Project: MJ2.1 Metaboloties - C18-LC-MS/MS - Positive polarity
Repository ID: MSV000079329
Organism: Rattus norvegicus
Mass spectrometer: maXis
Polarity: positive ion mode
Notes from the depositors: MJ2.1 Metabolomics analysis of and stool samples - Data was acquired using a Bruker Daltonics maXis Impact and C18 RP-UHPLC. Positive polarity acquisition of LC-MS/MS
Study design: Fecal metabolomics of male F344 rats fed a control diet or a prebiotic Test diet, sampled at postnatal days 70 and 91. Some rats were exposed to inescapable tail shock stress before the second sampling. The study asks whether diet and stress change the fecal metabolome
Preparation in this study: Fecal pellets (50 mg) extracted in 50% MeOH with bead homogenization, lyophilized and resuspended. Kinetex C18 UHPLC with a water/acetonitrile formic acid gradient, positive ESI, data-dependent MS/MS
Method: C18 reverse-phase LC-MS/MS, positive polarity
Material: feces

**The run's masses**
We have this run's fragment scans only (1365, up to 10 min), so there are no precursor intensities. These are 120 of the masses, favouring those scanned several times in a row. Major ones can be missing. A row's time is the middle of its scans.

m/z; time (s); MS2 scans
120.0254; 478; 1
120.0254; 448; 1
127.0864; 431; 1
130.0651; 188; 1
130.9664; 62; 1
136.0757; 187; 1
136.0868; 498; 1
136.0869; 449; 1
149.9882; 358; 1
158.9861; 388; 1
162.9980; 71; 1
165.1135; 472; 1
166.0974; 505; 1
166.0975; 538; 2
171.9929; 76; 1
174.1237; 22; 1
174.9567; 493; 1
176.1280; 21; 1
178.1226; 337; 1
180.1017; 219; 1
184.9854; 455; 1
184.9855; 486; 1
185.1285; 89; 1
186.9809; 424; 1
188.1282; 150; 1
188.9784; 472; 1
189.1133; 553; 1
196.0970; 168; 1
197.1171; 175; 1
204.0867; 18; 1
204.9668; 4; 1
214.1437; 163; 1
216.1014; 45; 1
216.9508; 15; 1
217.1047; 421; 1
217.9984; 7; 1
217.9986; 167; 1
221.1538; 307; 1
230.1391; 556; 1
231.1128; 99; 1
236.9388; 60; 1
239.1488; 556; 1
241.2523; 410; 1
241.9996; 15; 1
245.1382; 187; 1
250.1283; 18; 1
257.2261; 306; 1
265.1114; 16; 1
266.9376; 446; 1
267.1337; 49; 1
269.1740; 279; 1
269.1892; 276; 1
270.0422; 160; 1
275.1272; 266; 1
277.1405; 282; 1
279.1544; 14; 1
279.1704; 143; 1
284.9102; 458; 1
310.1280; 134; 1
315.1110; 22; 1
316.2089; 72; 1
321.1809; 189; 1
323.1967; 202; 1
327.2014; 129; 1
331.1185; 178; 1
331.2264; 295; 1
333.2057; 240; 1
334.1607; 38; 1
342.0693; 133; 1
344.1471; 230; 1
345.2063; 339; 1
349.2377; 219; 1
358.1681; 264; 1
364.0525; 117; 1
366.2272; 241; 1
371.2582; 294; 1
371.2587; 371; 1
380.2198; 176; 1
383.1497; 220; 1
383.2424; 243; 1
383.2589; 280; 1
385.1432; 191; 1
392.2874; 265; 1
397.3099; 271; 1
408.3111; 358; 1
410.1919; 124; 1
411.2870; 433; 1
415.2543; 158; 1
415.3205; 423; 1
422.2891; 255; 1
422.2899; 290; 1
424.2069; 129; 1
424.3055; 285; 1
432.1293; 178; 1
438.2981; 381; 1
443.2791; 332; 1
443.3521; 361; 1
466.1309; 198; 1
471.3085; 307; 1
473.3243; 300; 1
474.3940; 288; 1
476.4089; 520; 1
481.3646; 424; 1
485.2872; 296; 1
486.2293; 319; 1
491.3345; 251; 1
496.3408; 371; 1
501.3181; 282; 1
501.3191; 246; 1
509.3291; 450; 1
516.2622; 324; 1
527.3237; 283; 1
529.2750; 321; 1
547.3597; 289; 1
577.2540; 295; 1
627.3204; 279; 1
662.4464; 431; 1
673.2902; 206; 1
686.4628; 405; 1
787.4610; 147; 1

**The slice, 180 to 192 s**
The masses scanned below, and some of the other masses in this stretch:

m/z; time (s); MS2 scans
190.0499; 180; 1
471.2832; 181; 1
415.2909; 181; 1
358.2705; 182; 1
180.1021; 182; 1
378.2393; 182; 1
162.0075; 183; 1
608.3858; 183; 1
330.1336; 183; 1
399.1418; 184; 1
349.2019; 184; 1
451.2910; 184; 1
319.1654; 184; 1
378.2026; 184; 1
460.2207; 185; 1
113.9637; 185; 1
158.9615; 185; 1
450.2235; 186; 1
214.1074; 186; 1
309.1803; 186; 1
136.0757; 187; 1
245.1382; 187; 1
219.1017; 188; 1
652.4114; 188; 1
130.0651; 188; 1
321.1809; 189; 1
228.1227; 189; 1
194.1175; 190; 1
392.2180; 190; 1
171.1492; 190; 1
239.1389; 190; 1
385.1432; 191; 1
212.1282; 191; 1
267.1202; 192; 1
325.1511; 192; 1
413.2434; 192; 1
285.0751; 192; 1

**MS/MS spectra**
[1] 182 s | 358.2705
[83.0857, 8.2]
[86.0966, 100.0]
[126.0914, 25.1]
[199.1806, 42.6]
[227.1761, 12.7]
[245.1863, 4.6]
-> C18H36N3O4+; most likely C18H35N3O4 as [M+H]+. No structure assigned.
Possible structures for C18H35N3O4 [M+H]+ (probability): Leu-leu-leu, CC(C)CC(N)C(=O)NC(CC(C)C)C(=O)NC(CC(C)C)C(=O)O (0.15); Ile-Ile-Ile, CCC(C)C(N)C(=O)NC(C(=O)NC(C(=O)O)C(C)CC)C(C)CC (0.04); something else (0.81)
Peak assignments: m/z 83.0857 C6H11+; m/z 86.0966 C5H12N+; m/z 126.0914 C7H12NO+; m/z 199.1806 C11H23N2O+; m/z 227.1761 C12H23N2O2+; m/z 245.1863 C12H25N2O3+

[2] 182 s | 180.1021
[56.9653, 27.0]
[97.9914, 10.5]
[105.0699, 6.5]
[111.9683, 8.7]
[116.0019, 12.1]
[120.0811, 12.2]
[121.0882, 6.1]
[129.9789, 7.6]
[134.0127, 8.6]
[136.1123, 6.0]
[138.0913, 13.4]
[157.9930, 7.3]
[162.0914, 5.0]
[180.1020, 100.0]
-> Composition C10H14NO2+; not identified further. May be an in-source fragment.

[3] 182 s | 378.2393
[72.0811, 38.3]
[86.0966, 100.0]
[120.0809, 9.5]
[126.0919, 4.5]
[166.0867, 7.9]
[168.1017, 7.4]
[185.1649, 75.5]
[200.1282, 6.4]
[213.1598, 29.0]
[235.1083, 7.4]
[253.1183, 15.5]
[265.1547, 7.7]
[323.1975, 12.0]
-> C20H32N3O4+; most likely C20H31N3O4 as [M+H]+. No structure assigned. Likely class: Polypeptides.
Possible structures for C20H31N3O4 [M+H]+ (probability): Ile-Val-Phe, CCC(C)C(N)C(=O)NC(C(=O)NC(Cc1ccccc1)C(=O)O)C(C)C (0.44); Leu-Val-Phe, CC(C)CC(N)C(=O)NC(C(=O)NC(Cc1ccccc1)C(=O)O)C(C)C (0.04); Val-Ile-Phe, CCC(C)C(NC(=O)C(N)C(C)C)C(=O)NC(Cc1ccccc1)C(=O)O (0.03); something else (0.49)
Peak assignments: m/z 72.0811 C4H10N+; m/z 86.0966 C5H12N+; m/z 120.0809 C8H10N+; m/z 126.0919 C7H12NO+; m/z 166.0867 C9H12NO2+; m/z 168.1017 C9H14NO2+; m/z 185.1649 C10H21N2O+; m/z 200.1282 C10H18NO3+; m/z 213.1598 C11H21N2O2+; m/z 235.1083 C12H15N2O3+; m/z 253.1183 C12H17N2O4+; m/z 265.1547 C14H21N2O3+; m/z 323.1975 C17H27N2O4+ loss of C3H5N

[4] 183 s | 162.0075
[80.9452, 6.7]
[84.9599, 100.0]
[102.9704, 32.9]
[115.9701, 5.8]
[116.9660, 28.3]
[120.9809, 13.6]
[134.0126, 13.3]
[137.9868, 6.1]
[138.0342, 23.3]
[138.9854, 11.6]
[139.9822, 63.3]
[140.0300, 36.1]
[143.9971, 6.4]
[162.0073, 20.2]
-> Likely inorganic or metal-containing ion.

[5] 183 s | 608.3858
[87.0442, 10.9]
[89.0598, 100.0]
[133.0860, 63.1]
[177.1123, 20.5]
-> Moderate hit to HO-PEG13-OH, OCCOCCOCCOCCOCCOCCOCCOCCOCCOCCOCCOCCOCCO; C26H54O14 as [M+NH4]+. The formula is firmer than the structure.
Peak assignments: m/z 87.0442 C4H7O2+; m/z 89.0598 C4H9O2+; m/z 133.0860 C6H13O3+; m/z 177.1123 C8H17O4+

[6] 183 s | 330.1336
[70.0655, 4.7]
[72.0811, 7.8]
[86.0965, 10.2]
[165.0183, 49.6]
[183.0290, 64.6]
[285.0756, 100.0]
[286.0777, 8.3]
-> C18H20NO5+; most likely C18H19NO5 as [M+H]+. No structure assigned.
Possible structures for C18H19NO5 [M+H]+ (probability): CN(C)Cc1c(O)cc2c(c1O)C(=O)CC(c1ccc(O)cc1)O2 (in silico) (0.14); CN(C)Cc1c(O)cc(O)c2c1OC(c1ccc(O)cc1)CC2=O (in silico) (0.03); something else (0.83)
Peak assignments: m/z 70.0655 C4H8N+; m/z 72.0811 C4H10N+; m/z 86.0965 C5H12N+; m/z 165.0183 C8H5O4+; m/z 183.0290 C8H7O5+; m/z 285.0756 C16H13O5+ loss of C2H7N

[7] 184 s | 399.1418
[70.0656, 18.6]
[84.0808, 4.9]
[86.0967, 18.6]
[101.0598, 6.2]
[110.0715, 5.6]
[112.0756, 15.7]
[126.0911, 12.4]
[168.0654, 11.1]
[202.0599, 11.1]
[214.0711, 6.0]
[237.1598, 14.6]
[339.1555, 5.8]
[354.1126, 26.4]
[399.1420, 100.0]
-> Fragments with one fitting formula: 101.0598 C5H9O2+, 86.0967 C5H12N+, 84.0808 C5H10N+, 70.0656 C4H8N+.

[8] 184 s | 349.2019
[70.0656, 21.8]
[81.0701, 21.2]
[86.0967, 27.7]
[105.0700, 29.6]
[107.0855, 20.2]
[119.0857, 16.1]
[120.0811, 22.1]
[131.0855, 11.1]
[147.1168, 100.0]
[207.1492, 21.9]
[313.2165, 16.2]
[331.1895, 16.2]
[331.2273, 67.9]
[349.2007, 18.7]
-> Fragments with one fitting formula: 147.1168 C11H15+, 131.0855 C10H11+, 120.0811 C8H10N+, 119.0857 C9H11+, 107.0855 C8H11+, 105.0700 C8H9+, 86.0967 C5H12N+, 81.0701 C6H9+, 70.0656 C4H8N+.

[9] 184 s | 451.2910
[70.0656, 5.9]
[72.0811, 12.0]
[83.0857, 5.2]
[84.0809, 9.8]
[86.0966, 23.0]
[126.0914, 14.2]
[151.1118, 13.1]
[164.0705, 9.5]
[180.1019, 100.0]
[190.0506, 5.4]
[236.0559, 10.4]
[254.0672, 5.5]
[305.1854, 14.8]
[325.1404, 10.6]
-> Fragments with one fitting formula: 126.0914 C7H12NO+, 86.0966 C5H12N+, 84.0809 C5H10N+, 83.0857 C6H11+, 72.0811 C4H10N+, 70.0656 C4H8N+. Candidate ion formulas, none certain: C23H39N4O5+ 0.17.

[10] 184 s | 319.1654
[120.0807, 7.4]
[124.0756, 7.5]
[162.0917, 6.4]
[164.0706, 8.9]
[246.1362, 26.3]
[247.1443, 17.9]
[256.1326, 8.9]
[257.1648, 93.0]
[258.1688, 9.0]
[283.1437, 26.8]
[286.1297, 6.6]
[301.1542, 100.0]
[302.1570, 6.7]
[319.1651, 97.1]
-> C17H23N2O4+; most likely C17H22N2O4 as [M+H]+. No structure assigned.
Peak assignments: m/z 120.0807 C8H10N+; m/z 124.0756 C7H10NO+; m/z 162.0917 C10H12NO+; m/z 164.0706 C9H10NO2+; m/z 246.1362 C14H18N2O2+•; m/z 247.1443 C14H19N2O2+ loss of C3H4O2; m/z 256.1326 C16H18NO2+ loss of CH5NO2; m/z 257.1648 C16H21N2O+ loss of CH2O3; m/z 283.1437 C17H19N2O2+ loss of 2 H2O; m/z 301.1542 C17H21N2O3+ loss of H2O; m/z 319.1651 C17H23N2O4+ (precursor)

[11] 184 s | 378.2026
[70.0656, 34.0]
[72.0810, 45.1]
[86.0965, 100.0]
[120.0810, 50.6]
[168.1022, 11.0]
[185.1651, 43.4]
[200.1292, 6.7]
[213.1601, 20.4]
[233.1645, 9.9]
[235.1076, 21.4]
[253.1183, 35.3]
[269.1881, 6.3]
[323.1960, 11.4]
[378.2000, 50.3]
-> Ion formula probably C19H28N3O5+. This spectrum alone may not be enough to confirm it.
Possible structures for C19H27N3O5 [M+H]+ (probability): Tyr-Pro-Val, CC(C)C(NC(=O)C1CCCN1C(=O)C(N)Cc1ccc(O)cc1)C(=O)O (0.46); something else (0.54)
Peak assignments: m/z 70.0656 C4H8N+; m/z 72.0810 C4H10N+; m/z 86.0965 C5H12N+; m/z 120.0810 C8H10N+; m/z 168.1022 C9H14NO2+; m/z 185.1651 C10H21N2O+; m/z 200.1292 C10H18NO3+; m/z 213.1601 C11H21N2O2+; m/z 233.1645 C14H21N2O+; m/z 235.1076 C12H15N2O3+; m/z 253.1183 C12H17N2O4+; m/z 323.1960 C17H27N2O4+ loss of C2HNO; m/z 378.2000 C19H28N3O5+ (precursor)

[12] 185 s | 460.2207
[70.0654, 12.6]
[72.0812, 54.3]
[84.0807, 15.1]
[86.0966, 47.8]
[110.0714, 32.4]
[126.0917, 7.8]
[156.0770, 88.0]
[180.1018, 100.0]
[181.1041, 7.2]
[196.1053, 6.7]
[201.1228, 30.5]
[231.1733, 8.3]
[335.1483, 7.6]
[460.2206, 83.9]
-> C25H31N3NaO4+; most likely C25H31N3O4 as [M+Na]+. No structure assigned. Another ion of the same compound would help confirm this.
Peak assignments: m/z 70.0654 C4H8N+; m/z 72.0812 C4H10N+; m/z 84.0807 C5H10N+; m/z 86.0966 C5H12N+; m/z 110.0714 C5H8N3+; m/z 126.0917 C7H12NO+; m/z 156.0770 C6H10N3O2+; m/z 180.1018 C10H14NO2+; m/z 196.1053 C7H15N3NaO2+; m/z 201.1228 C9H17N2O3+; m/z 460.2206 C25H31N3NaO4+ (precursor)

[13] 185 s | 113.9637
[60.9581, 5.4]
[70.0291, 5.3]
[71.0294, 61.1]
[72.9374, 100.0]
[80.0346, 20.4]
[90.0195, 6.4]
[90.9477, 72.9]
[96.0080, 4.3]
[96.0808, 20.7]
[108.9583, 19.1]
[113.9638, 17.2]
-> Likely iron adduct ion: FeC2H4NO+.

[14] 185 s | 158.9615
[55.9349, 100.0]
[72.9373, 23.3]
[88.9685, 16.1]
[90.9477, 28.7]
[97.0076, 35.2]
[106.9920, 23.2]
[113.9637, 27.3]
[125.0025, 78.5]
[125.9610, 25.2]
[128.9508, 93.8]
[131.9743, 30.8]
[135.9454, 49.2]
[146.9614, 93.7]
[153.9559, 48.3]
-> Likely salt cluster ion.

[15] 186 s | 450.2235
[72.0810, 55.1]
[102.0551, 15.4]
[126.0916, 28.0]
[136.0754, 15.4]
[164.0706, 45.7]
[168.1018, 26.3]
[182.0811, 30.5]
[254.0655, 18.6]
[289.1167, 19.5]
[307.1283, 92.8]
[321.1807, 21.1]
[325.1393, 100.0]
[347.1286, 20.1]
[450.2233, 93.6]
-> Neutral losses: C5H7NO3 to 321.1807. Candidate ion formulas, none certain: C22H32N3O7+ 0.73. Top candidate: [M+H]+ of C22H31N3O7. Assuming C22H32N3O7+: fragment formulas: 325.1393 C15H21N2O6+, 321.1807 C17H25N2O4+, 307.1283 C15H19N2O5+, 289.1167 C15H17N2O4+, 254.0655 C11H12NO6+, 182.0811 C9H12NO3+, 168.1018 C9H14NO2+, 164.0706 C9H10NO2+, 136.0754 C8H10NO+, 126.0916 C7H12NO+, 102.0551 C4H8NO2+, 72.0810 C4H10N+.

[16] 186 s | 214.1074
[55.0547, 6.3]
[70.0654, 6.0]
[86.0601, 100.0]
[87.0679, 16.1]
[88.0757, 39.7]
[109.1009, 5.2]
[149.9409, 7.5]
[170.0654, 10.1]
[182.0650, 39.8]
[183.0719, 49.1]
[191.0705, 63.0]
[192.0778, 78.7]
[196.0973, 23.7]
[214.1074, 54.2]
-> Composition C10H16NO4+; not identified further. This scan alone may not settle the call. Much of the strong signal is not assigned to this ion.

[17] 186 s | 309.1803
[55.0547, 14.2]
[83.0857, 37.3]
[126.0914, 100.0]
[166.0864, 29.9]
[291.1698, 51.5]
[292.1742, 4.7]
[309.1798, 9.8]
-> Ion C16H25N2O4+; neutral C16H24N2O4, RDBE 6; structure open.
Peak assignments: m/z 55.0547 C4H7+; m/z 83.0857 C6H11+; m/z 126.0914 C7H12NO+; m/z 166.0864 C9H12NO2+; m/z 291.1698 C16H23N2O3+ loss of H2O; m/z 309.1798 C16H25N2O4+ (precursor)

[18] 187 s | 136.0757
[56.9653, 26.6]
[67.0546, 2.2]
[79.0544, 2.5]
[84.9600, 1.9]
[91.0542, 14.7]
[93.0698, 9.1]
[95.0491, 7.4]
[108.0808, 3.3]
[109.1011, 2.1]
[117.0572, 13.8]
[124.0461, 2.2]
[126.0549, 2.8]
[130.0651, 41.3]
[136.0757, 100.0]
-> Ion formula probably C8H10NO+.

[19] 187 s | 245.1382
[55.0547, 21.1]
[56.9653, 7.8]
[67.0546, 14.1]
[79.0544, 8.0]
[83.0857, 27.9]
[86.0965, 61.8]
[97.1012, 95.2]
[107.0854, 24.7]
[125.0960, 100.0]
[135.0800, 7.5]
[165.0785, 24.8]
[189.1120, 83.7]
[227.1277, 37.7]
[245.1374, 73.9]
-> Neutral losses: H2O to 227.1277, C6H10O5 to 83.0857. Fragments with one fitting formula: 107.0854 C8H11+, 97.1012 C7H13+, 86.0965 C5H12N+, 83.0857 C6H11+, 79.0544 C6H7+, 67.0546 C5H7+, 55.0547 C4H7+.

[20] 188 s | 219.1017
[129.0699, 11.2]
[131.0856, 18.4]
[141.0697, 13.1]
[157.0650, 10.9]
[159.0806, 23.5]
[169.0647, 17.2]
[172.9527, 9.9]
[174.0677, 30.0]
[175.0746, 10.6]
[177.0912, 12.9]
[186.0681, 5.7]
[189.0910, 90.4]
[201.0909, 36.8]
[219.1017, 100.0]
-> Composition C13H15O3+; not identified further.
Peak assignments: m/z 129.0699 C10H9+ loss of C3H6O3; m/z 131.0856 C10H11+ loss of C3H4O3; m/z 141.0697 C11H9+ loss of C2H6O3; m/z 157.0650 C11H9O+ loss of C2H6O2; m/z 159.0806 C11H11O+ loss of C2H4O2; m/z 169.0647 C12H9O+; m/z 174.0677 C11H10O2+•; m/z 175.0746 C11H11O2+ loss of C2H4O; m/z 177.0912 C11H13O2+ loss of C2H2O; m/z 189.0910 C12H13O2+ loss of CH2O; m/z 201.0909 C13H13O2+ loss of H2O; m/z 219.1017 C13H15O3+ (precursor)

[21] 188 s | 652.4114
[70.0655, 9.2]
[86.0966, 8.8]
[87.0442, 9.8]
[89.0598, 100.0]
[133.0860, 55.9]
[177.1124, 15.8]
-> [M+NH4]+ of C28H58O15, probably HO-PEG14-OH, OCCOCCOCCOCCOCCOCCOCCOCCOCCOCCOCCOCCOCCOCCO. Likely class: Organooxygen compounds.
Possible structures for C28H58O15 [M+NH4]+ (probability): HO-PEG14-OH, OCCOCCOCCOCCOCCOCCOCCOCCOCCOCCOCCOCCOCCOCCO (0.84); something else (0.16)
Peak assignments: m/z 87.0442 C4H7O2+; m/z 89.0598 C4H9O2+; m/z 133.0860 C6H13O3+; m/z 177.1124 C8H17O4+

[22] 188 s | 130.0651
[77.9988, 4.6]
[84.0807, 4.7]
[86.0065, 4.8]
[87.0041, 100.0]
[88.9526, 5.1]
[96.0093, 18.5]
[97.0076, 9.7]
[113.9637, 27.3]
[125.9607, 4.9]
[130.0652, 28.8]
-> Composition C9H8N+; not identified further. May be an in-source fragment. Much of the strong signal is not assigned to this ion.

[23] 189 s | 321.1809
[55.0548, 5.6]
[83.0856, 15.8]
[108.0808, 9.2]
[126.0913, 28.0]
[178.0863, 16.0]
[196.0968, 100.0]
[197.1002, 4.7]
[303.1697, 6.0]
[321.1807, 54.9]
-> Ion formula probably C17H25N2O4+.
Peak assignments: m/z 55.0548 C4H7+; m/z 83.0856 C6H11+; m/z 108.0808 C7H10N+; m/z 126.0913 C7H12NO+; m/z 178.0863 C10H12NO2+; m/z 196.0968 C10H14NO3+; m/z 303.1697 C17H23N2O3+ loss of H2O; m/z 321.1807 C17H25N2O4+ (precursor)

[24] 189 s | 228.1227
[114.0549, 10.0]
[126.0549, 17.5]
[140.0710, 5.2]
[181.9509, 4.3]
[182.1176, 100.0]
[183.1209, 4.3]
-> C11H18NO4+; most likely C11H17NO4 as [M+H]+. No structure assigned. Likely class: Carboxylic acids and derivatives.
Possible structures for C11H17NO4 [M+H]+ (probability): 2-(2,6-dioxopiperidin-1-yl)-4-methylpentanoic acid, CC(C)CC(C(=O)O)N1C(=O)CCCC1=O (0.15); 2-(2,6-dioxopiperidin-1-yl)-3-methylpentanoic acid, CCC(C)C(C(=O)O)N1C(=O)CCCC1=O (0.14); 2-(2,6-dioxopiperidin-1-yl)hexanoic acid, CCCCC(C(=O)O)N1C(=O)CCCC1=O (0.08); something else (0.63)
Peak assignments: m/z 114.0549 C5H8NO2+; m/z 126.0549 C6H8NO2+; m/z 140.0710 C7H10NO2+ loss of C4H8O2; m/z 182.1176 C10H16NO2+ loss of CH2O2

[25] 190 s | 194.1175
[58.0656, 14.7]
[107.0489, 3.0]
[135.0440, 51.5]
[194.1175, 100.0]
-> Tentatively (4-carboxyphenyl)methyl-trimethylazanium, C[N+](C)(C)Cc1ccc(C(=O)O)cc1 (C11H16NO2, [M]+).
Possible structures for C11H16NO2 [M]+ (probability): (4-carboxyphenyl)methyl-trimethylazanium, C[N+](C)(C)Cc1ccc(C(=O)O)cc1 (0.57); (3-carboxyphenyl)methyl-trimethylazanium, C[N+](C)(C)Cc1cccc(C(=O)O)c1 (0.06); something else (0.37)
Peak assignments: m/z 58.0656 C3H8N+; m/z 107.0489 C7H7O+ loss of C4H9NO; m/z 135.0440 C8H7O2+ loss of C3H9N; m/z 194.1175 C11H16NO2+ (precursor)

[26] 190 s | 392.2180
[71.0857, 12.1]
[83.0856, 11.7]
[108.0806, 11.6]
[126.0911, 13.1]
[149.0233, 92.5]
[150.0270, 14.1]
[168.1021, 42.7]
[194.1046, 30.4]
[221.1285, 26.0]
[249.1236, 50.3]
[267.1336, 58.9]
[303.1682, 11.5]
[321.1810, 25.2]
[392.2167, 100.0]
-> Ion formula probably C20H30N3O5+.
Peak assignments: m/z 71.0857 C5H11+; m/z 83.0856 C6H11+; m/z 108.0806 C7H10N+; m/z 126.0911 C7H12NO+; m/z 149.0233 C8H5O3+; m/z 168.1021 C9H14NO2+; m/z 194.1046 C10H14N2O2+•; m/z 221.1285 C12H17N2O2+; m/z 249.1236 C13H17N2O3+; m/z 267.1336 C13H19N2O4+; m/z 321.1810 C17H25N2O4+ loss of C3H5NO; m/z 392.2167 C20H30N3O5+ (precursor)

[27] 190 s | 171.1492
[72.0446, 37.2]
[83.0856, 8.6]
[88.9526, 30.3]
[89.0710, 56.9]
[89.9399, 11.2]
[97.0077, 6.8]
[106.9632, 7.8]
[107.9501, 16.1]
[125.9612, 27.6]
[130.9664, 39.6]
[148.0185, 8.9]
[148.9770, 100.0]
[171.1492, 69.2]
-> Ion formula probably C9H19N2O+. Much of the strong signal is not assigned to this ion.

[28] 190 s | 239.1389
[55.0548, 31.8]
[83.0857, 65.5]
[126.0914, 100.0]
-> Composition C12H19N2O3+; not identified further.
Peak assignments: m/z 55.0548 C4H7+; m/z 83.0857 C6H11+; m/z 126.0914 C7H12NO+

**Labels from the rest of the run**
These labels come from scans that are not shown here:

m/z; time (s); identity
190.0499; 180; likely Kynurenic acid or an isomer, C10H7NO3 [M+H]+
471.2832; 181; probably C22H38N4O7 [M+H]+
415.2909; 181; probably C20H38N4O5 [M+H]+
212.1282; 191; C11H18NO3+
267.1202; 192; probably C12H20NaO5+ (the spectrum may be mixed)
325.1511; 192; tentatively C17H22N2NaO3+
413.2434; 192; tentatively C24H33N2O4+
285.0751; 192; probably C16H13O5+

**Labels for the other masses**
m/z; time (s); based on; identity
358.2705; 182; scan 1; probably C18H35N3O4 [M+H]+
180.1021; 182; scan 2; probably C10H14NO2+
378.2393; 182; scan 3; probably C20H31N3O4 [M+H]+
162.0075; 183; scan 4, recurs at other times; probably an inorganic or metal-containing ion (perhaps background, or a peak's tail)
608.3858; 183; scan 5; tentatively HO-PEG13-OH or an isomer, C26H54O14 [M+NH4]+, usually a lab contaminant
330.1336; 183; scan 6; probably C18H19NO5 [M+H]+
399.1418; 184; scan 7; unlabelled
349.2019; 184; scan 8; unlabelled
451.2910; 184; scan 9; unlabelled
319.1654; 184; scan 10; probably C17H22N2O4 [M+H]+
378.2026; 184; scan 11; tentatively C19H28N3O5+
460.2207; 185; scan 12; probably C25H31N3O4 [M+Na]+
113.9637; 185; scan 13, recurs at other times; probably an iron adduct ion (perhaps background, or a peak's tail)
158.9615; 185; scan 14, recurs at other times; probably a salt cluster ion (perhaps background, or a peak's tail)
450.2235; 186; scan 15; unlabelled
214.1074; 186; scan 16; probably C10H16NO4+ (the spectrum may be mixed)
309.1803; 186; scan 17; C16H25N2O4+
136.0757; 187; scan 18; tentatively C8H10NO+
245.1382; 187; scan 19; unlabelled
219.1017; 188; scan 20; C13H15O3+
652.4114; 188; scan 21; likely HO-PEG14-OH, C28H58O15 [M+NH4]+, usually a lab contaminant
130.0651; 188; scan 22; probably C9H8N+ (the spectrum may be mixed)
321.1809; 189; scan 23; tentatively C17H25N2O4+
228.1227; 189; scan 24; probably C11H17NO4 [M+H]+
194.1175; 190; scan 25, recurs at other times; tentatively (4-carboxyphenyl)methyl-trimethylazanium, C11H16NO2 [M]+, usually a lab contaminant (perhaps background, or a peak's tail)
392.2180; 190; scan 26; tentatively C20H30N3O5+
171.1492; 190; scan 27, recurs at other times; tentatively C9H19N2O+ (the spectrum may be mixed) (perhaps background, or a peak's tail)
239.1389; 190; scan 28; C12H19N2O3+
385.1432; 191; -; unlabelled